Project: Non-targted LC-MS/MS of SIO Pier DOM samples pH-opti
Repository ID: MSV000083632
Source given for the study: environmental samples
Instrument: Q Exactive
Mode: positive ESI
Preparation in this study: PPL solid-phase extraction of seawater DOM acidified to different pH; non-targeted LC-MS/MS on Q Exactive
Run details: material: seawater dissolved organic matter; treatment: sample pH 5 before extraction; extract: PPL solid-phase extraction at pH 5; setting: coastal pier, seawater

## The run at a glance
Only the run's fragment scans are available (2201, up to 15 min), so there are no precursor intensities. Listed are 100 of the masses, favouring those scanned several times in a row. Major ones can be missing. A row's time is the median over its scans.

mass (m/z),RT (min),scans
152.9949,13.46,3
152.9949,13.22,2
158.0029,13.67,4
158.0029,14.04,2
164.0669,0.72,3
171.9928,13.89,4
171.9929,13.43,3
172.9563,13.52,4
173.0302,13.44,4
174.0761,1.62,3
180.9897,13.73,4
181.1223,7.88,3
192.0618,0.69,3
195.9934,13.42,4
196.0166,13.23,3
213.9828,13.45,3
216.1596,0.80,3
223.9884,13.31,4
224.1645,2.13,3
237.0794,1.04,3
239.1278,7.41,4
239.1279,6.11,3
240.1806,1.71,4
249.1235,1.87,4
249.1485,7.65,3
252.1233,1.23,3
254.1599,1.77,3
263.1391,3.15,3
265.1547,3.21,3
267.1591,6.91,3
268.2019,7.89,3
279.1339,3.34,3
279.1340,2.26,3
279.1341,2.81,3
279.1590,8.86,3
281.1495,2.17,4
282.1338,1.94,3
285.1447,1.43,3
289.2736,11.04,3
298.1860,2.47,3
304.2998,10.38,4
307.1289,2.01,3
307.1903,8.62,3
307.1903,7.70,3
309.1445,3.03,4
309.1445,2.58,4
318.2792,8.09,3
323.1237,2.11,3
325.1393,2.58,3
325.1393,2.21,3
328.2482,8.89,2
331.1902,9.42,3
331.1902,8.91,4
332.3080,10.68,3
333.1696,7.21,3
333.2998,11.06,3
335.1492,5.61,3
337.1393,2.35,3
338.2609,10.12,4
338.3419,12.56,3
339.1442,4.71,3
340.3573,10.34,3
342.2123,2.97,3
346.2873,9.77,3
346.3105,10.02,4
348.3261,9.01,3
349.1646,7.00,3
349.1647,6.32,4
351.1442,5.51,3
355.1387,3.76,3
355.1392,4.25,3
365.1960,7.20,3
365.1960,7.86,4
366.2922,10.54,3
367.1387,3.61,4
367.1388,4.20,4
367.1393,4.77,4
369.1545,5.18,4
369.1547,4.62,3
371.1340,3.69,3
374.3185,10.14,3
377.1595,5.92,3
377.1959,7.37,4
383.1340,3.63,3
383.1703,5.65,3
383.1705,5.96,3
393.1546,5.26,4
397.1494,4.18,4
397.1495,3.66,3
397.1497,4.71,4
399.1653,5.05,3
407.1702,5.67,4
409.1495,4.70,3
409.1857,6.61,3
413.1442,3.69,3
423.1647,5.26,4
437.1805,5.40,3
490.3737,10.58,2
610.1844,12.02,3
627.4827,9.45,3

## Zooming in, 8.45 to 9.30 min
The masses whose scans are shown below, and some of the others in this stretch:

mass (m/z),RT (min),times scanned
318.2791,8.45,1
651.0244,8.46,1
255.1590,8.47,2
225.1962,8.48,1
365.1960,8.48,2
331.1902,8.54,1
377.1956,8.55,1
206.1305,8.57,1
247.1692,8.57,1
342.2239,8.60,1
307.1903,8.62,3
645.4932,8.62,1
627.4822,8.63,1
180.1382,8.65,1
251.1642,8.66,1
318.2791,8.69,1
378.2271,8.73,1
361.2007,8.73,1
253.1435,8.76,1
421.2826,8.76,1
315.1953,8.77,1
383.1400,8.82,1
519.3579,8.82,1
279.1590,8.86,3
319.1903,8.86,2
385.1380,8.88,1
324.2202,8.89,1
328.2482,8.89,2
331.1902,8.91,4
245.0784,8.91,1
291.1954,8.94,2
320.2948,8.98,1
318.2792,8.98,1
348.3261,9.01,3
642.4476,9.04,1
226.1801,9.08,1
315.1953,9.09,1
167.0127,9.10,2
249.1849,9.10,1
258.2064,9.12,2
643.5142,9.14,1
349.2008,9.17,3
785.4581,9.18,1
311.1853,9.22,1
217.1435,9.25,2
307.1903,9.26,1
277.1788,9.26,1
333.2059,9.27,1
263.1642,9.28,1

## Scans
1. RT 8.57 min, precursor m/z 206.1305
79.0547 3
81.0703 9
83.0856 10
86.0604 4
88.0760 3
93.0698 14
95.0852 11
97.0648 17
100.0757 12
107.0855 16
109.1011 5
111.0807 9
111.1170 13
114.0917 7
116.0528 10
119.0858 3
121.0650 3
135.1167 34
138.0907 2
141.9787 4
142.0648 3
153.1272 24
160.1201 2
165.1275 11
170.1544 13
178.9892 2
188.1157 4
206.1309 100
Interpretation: Best ion formula, uncertain: C10H21ClNO+. Estimated probability 0.80.
Peak assignments: 79.0547 C6H7+ | 81.0703 C6H9+ | 83.0856 C6H11+ (C4H10ClNO lost) | 86.0604 C4H8NO+ (C6H13Cl lost) | 88.0760 C4H10NO+ (C6H11Cl lost) | 93.0698 C7H9+ | 95.0852 C7H11+ | 97.0648 C6H9O+ | 100.0757 C5H10NO+ (C5H11Cl lost) | 107.0855 C8H11+ | 109.1011 C8H13+ | 111.0807 C7H11O+ | 111.1170 C8H15+ (C2H6ClNO lost) | 114.0917 C6H12NO+ (C4H9Cl lost) | 170.1544 C10H20NO+ (HCl lost) | 206.1309 precursor

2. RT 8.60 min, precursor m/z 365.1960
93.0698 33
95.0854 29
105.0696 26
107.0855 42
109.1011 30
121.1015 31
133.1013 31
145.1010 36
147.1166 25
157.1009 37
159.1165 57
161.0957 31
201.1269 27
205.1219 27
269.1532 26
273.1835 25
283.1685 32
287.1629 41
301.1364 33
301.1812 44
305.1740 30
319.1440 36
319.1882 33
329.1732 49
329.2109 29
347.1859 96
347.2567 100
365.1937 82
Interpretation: Likely formula C20H28O6 ([M+H]+, ion C20H29O6+). Estimated probability 0.87.
Peak assignments: 93.0698 C7H9+ | 95.0854 C7H11+ | 105.0696 C8H9+ | 107.0855 C8H11+ | 109.1011 C8H13+ | 121.1015 C9H13+ | 133.1013 C10H13+ | 145.1010 C11H13+ | 147.1166 C11H15+ | 157.1009 C12H13+ | 159.1165 C12H15+ | 161.0957 C11H13O+ | 201.1269 C14H17O+ (C6H12O5 lost) | 205.1219 C13H17O2+ (C7H12O4 lost) | 269.1532 C18H21O2+ | 283.1685 C19H23O2+ | 305.1740 C18H25O4+ (C2H4O2 lost) | 347.1859 C20H27O5+ (H2O lost) | 365.1937 precursor
Structure candidates for C20H28O6 [M+H]+, most likely first: 4% CC12CCCC3(C)C1C(CC1(CO1)C31CCC3(COC(O)C3)O1)OC2=O | 4% CC12CCCC34COC(C)(CC(OC1=O)C23)C41CCC2(COC(O)C2)O1 | 4% CC1CC2OC(=O)C3(C)C(=O)CCC(C)(C23)C12CCC1(COC(O)C1)O2 | 88% something else

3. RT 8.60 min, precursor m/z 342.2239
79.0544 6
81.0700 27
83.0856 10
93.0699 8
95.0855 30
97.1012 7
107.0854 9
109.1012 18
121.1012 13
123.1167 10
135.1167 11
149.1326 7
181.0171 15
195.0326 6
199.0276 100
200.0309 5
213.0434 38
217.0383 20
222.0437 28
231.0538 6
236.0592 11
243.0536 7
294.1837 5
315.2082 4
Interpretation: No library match. Formula: undetermined. Low-mass fragments fit 149.1326 C11H17+, 135.1167 C10H15+, 123.1167 C9H15+, 121.1012 C9H13+, 109.1012 C8H13+, 107.0854 C8H11+, 97.1012 C7H13+, 95.0855 C7H11+, 93.0699 C7H9+, 83.0856 C6H11+, 81.0700 C6H9+, 79.0544 C6H7+.

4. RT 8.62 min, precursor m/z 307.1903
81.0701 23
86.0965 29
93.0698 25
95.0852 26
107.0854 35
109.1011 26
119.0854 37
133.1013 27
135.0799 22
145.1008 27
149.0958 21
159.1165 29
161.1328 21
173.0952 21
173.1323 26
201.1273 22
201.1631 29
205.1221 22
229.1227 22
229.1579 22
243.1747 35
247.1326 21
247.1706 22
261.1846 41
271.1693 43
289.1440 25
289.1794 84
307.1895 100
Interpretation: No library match. Formula: undetermined. Mass differences fit H2O to 289.1794, 2 H2O to 271.1693, CH2O2 to 261.1846, CH2O2 + H2O to 243.1747. Low-mass fragments fit 173.1323 C13H17+, 161.1328 C12H17+, 159.1165 C12H15+, 149.0958 C10H13O+, 145.1008 C11H13+, 135.0799 C9H11O+, 133.1013 C10H13+, 119.0854 C9H11+, 109.1011 C8H13+, 107.0854 C8H11+, 95.0852 C7H11+, 93.0698 C7H9+, 86.0965 C5H12N+, 81.0701 C6H9+.

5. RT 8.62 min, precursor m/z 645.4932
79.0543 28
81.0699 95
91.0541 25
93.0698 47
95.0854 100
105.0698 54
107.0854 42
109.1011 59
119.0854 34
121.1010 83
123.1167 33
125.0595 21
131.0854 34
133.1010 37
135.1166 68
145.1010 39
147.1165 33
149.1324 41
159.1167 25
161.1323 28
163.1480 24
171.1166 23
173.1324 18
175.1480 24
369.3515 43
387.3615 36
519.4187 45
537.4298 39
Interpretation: Best ion formula, uncertain: C36H69O9+. Another ion of the same compound would help confirm this. Estimated probability 0.77.
Peak assignments: 79.0543 C6H7+ | 81.0699 C6H9+ | 91.0541 C7H7+ | 93.0698 C7H9+ | 95.0854 C7H11+ | 105.0698 C8H9+ | 107.0854 C8H11+ | 109.1011 C8H13+ | 119.0854 C9H11+ | 121.1010 C9H13+ | 123.1167 C9H15+ | 125.0595 C7H9O2+ | 131.0854 C10H11+ | 133.1010 C10H13+ | 135.1166 C10H15+ | 145.1010 C11H13+ | 147.1165 C11H15+ | 149.1324 C11H17+ | 159.1167 C12H15+ | 161.1323 C12H17+ | 163.1480 C12H19+ | 171.1166 C13H15+ | 173.1324 C13H17+ | 175.1480 C13H19+

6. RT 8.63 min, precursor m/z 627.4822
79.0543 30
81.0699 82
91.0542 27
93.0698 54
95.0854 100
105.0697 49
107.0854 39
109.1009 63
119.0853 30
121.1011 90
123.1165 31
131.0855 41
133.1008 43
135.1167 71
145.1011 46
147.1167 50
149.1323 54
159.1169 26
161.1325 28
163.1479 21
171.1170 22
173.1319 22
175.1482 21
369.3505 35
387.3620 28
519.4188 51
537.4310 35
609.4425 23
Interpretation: Likely formula C36H66O8 ([M+H]+, ion C36H67O8+). Estimated probability 0.84.
Peak assignments: 79.0543 C6H7+ | 81.0699 C6H9+ | 91.0542 C7H7+ | 93.0698 C7H9+ | 95.0854 C7H11+ | 105.0697 C8H9+ | 107.0854 C8H11+ | 109.1009 C8H13+ | 119.0853 C9H11+ | 121.1011 C9H13+ | 123.1165 C9H15+ | 131.0855 C10H11+ | 133.1008 C10H13+ | 135.1167 C10H15+ | 145.1011 C11H13+ | 147.1167 C11H15+ | 149.1323 C11H17+ | 159.1169 C12H15+ | 161.1325 C12H17+ | 163.1479 C12H19+ | 171.1170 C13H15+ | 173.1319 C13H17+ | 175.1482 C13H19+ | 387.3620 C27H47O+ | 537.4310 C36H57O3+

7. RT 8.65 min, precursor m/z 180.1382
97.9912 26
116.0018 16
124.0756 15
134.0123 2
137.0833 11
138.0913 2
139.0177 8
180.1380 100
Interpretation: The ion is C11H18NO+.

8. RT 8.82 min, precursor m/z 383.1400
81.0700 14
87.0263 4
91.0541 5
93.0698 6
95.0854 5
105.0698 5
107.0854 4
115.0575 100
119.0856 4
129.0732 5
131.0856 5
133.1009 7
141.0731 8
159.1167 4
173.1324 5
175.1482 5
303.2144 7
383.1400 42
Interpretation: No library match. Formula: undetermined. Low-mass fragments fit 173.1324 C13H17+, 133.1009 C10H13+, 95.0854 C7H11+, 93.0698 C7H9+, 91.0541 C7H7+, 81.0700 C6H9+.

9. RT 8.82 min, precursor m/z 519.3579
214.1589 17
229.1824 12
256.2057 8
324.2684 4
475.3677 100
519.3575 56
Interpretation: Likely formula C33H46N2O3 ([M+H]+, ion C33H47N2O3+). Estimated probability 0.73.
Peak assignments: 214.1589 C15H20N+ | 229.1824 C16H23N+• | 256.2057 C18H26N+ | 324.2684 C23H34N+ (C10H13NO3 lost) | 475.3677 C32H47N2O+ (CO2 lost) | 519.3575 precursor

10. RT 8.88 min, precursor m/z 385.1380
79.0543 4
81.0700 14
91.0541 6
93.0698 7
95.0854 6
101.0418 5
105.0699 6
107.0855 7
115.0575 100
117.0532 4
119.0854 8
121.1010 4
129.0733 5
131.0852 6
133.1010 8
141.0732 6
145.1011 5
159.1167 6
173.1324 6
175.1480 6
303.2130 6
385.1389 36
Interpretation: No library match. Formula: undetermined. Low-mass fragments fit 173.1324 C13H17+, 159.1167 C12H15+, 133.1010 C10H13+, 131.0852 C10H11+, 119.0854 C9H11+, 107.0855 C8H11+, 105.0699 C8H9+, 95.0854 C7H11+, 93.0698 C7H9+, 91.0541 C7H7+, 81.0700 C6H9+.

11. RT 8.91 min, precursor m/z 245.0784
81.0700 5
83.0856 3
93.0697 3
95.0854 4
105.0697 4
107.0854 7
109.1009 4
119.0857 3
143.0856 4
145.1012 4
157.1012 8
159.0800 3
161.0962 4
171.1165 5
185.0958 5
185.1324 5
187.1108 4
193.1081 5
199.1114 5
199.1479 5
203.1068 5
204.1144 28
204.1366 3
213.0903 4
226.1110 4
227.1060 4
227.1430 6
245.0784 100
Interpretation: Best ion formula, uncertain: C12H14NaO4+. The call may need more than this one scan.

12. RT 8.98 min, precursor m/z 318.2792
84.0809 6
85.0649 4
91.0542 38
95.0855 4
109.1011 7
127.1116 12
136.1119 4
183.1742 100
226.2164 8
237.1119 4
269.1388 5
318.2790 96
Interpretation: Likely formula C21H36NO ([M]+, ion C21H36NO+). Estimated probability 0.79. Likely class: Benzene and substituted derivatives.
Peak assignments: 84.0809 C5H10N+ | 85.0649 C5H9O+ | 91.0542 C7H7+ | 95.0855 C7H11+ | 109.1011 C8H13+ | 127.1116 C8H15O+ (C13H21N lost) | 136.1119 C9H14N+ (C12H22O lost) | 183.1742 C12H23O+ (C9H13N lost) | 226.2164 C14H28NO+ (C7H8 lost) | 318.2790 precursor
Structure candidates for C21H36NO [M]+, most likely first: 19% CCCCCCCC(=O)CCCC[N+](C)(C)Cc1ccccc1 (in silico) | 81% something else

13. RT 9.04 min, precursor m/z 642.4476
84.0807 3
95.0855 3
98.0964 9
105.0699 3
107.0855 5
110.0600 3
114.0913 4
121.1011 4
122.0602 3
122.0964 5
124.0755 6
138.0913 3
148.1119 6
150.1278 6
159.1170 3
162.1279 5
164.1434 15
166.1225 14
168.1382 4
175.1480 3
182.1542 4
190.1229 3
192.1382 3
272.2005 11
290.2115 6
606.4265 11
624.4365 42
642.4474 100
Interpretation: Best ion formula, uncertain: C37H60N3O6+. Estimated probability 0.54.
Peak assignments: 84.0807 C5H10N+ | 95.0855 C7H11+ | 98.0964 C6H12N+ | 105.0699 C8H9+ | 107.0855 C8H11+ | 110.0600 C6H8NO+ | 114.0913 C6H12NO+ | 121.1011 C9H13+ | 122.0602 C7H8NO+ | 122.0964 C8H12N+ | 124.0755 C7H10NO+ | 138.0913 C8H12NO+ | 148.1119 C10H14N+ | 150.1278 C10H16N+ | 159.1170 C12H15+ | 162.1279 C11H16N+ | 164.1434 C11H18N+ | 166.1225 C10H16NO+ | 168.1382 C10H18NO+ | 175.1480 C13H19+ | 182.1542 C11H20NO+ | 190.1229 C12H16NO+ | 192.1382 C12H18NO+ | 272.2005 C18H26NO+ | 290.2115 C18H28NO2+ | 606.4265 C37H56N3O4+ (2 H2O lost) | 624.4365 C37H58N3O5+ (H2O lost) | 642.4474 precursor

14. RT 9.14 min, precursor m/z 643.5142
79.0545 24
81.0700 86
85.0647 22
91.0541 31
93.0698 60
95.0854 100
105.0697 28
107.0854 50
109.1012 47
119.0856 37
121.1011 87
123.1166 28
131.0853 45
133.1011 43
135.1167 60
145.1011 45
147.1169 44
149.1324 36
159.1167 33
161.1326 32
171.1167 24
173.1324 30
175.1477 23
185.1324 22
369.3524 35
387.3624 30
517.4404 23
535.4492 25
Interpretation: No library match. Candidate ion formulas, none certain: C37H71O8+, score 0.79. The first would be C37H70O8 as [M+H]+. If C37H71O8+: fragments: 185.1324 C14H17+, 175.1477 C13H19+, 173.1324 C13H17+, 171.1167 C13H15+, 161.1326 C12H17+, 159.1167 C12H15+, 149.1324 C11H17+, 147.1169 C11H15+, 145.1011 C11H13+, 135.1167 C10H15+, 133.1011 C10H13+, 131.0853 C10H11+, 123.1166 C9H15+, 121.1011 C9H13+, 119.0856 C9H11+, 109.1012 C8H13+, 107.0854 C8H11+, 105.0697 C8H9+, 95.0854 C7H11+, 93.0698 C7H9+, 91.0541 C7H7+, 85.0647 C5H9O+, 81.0700 C6H9+, 79.0545 C6H7+.

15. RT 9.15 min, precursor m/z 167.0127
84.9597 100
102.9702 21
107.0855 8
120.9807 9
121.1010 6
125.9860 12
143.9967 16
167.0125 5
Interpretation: Reads as inorganic or metal-containing ion. Estimated probability 0.80.

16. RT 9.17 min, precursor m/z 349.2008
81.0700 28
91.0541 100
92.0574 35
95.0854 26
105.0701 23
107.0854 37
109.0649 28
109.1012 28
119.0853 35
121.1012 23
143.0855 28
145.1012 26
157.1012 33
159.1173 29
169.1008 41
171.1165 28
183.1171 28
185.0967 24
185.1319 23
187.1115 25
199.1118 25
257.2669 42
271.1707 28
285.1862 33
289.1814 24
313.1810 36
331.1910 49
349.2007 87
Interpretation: Likely formula C20H28O5 ([M+H]+, ion C20H29O5+). Estimated probability 0.80.
Peak assignments: 81.0700 C6H9+ | 91.0541 C7H7+ | 95.0854 C7H11+ | 105.0701 C8H9+ | 107.0854 C8H11+ | 109.0649 C7H9O+ | 109.1012 C8H13+ | 119.0853 C9H11+ | 121.1012 C9H13+ | 143.0855 C11H11+ | 145.1012 C11H13+ | 157.1012 C12H13+ (C8H16O5 lost) | 159.1173 C12H15+ (C8H14O5 lost) | 169.1008 C13H13+ (C7H16O5 lost) | 171.1165 C13H15+ (C7H14O5 lost) | 183.1171 C14H15+ (C6H14O5 lost) | 185.0967 C13H13O+ (C7H16O4 lost) | 185.1319 C14H17+ (C6H12O5 lost) | 187.1115 C13H15O+ (C7H14O4 lost) | 199.1118 C14H15O+ (C6H14O4 lost) | 331.1910 C20H27O4+ (H2O lost) | 349.2007 precursor

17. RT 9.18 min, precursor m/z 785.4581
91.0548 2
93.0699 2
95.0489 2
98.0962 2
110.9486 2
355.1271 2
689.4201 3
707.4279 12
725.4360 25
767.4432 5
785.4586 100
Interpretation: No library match. Formula: undetermined. Mass differences fit C2H4O2 to 725.4360. Low-mass fragments fit 98.0962 C6H12N+, 95.0489 C6H7O+, 93.0699 C7H9+.

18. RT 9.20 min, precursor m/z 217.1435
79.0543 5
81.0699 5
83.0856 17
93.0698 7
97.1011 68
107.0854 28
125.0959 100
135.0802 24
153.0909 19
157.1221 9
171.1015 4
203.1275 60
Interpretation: [M+H]+ of C11H20O4, probably Dimethyl azelate, COC(=O)CCCCCCCC(=O)OC. Estimated probability 0.71. Likely class: Fatty Acyls.
Peak assignments: 79.0543 C6H7+ | 81.0699 C6H9+ (C5H12O4 lost) | 83.0856 C6H11+ (C5H10O4 lost) | 93.0698 C7H9+ | 97.1011 C7H13+ (C4H8O4 lost) | 107.0854 C8H11+ | 125.0959 C8H13O+ (C3H8O3 lost) | 135.0802 C9H11O+ | 153.0909 C9H13O2+ | 157.1221 C9H17O2+ (*CCCCCCCC(=O)OC) | 171.1015 C9H15O3+ (C2H6O lost) | 203.1275 C10H19O4+ (CH2 lost)
Structure candidates for C11H20O4 [M+H]+, most likely first: 71% Dimethyl azelate, COC(=O)CCCCCCCC(=O)OC | 4% 10-Methoxy-10-oxodecanoic acid, COC(=O)CCCCCCCCC(=O)O | 25% something else

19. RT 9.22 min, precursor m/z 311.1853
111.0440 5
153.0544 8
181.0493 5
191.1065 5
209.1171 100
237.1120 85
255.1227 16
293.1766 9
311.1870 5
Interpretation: Likely formula C17H26O5 ([M+H]+, ion C17H27O5+). Estimated probability 0.82.
Peak assignments: 111.0440 C6H7O2+ | 153.0544 C8H9O3+ (C9H18O2 lost) | 181.0493 C9H9O4+ (C8H18O lost) | 191.1065 C12H15O2+ (C5H12O3 lost) | 209.1171 C12H17O3+ (C5H10O2 lost) | 237.1120 C13H17O4+ (C4H10O lost) | 255.1227 C13H19O5+ (C4H8 lost) | 311.1870 precursor

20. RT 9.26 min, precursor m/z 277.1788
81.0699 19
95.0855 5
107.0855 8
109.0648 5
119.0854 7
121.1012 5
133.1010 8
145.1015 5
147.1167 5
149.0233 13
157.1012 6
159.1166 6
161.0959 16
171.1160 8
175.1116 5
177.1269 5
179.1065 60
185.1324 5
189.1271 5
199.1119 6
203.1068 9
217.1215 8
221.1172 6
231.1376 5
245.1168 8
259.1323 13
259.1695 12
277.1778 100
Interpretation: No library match. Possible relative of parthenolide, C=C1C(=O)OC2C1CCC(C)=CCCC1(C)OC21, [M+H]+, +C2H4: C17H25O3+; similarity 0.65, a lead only. Formula: undetermined. Low-mass fragments fit 159.1166 C12H15+, 157.1012 C12H13+, 147.1167 C11H15+, 145.1015 C11H13+, 133.1010 C10H13+, 121.1012 C9H13+, 119.0854 C9H11+, 109.0648 C7H9O+, 107.0855 C8H11+, 95.0855 C7H11+, 81.0699 C6H9+.

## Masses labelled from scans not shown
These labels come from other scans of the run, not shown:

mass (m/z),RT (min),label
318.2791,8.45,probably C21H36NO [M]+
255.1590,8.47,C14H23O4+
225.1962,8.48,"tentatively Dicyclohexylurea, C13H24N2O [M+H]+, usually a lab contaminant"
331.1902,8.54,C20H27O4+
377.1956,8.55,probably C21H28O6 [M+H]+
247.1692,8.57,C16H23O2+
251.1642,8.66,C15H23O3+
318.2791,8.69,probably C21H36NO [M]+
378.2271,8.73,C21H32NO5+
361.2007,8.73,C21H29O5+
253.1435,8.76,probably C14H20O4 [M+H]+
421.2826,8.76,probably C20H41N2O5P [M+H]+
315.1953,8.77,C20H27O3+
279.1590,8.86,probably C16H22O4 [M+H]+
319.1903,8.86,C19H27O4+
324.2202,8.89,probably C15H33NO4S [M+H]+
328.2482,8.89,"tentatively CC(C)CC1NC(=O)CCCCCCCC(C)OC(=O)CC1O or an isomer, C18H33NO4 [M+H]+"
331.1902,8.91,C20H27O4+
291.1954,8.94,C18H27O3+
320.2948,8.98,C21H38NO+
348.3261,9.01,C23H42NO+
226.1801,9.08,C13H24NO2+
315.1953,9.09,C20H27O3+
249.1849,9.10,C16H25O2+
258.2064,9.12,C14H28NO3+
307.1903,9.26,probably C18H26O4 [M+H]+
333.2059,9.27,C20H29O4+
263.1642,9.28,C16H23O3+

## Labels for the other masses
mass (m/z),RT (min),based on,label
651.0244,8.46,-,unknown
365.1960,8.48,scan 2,probably C20H28O6 [M+H]+
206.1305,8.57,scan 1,tentatively C10H21ClNO+
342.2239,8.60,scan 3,unknown
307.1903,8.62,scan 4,unknown
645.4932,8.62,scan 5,tentatively C36H69O9+
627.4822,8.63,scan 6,probably C36H66O8 [M+H]+
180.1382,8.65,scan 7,probably C11H18NO+
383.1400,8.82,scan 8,unknown
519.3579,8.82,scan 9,probably C33H46N2O3 [M+H]+
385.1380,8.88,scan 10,unknown
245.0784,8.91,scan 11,tentatively C12H14NaO4+
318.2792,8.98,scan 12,probably C21H36NO [M]+
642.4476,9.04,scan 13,tentatively C37H60N3O6+
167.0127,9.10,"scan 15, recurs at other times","probably an inorganic or metal-containing ion (perhaps background, or a peak's tail)"
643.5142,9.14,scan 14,unknown
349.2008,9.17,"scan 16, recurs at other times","probably C20H28O5 [M+H]+ (perhaps background, or a peak's tail)"
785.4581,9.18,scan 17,unknown
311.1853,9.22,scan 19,probably C17H26O5 [M+H]+
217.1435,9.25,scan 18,"likely Dimethyl azelate, C11H20O4 [M+H]+"
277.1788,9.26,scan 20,unknown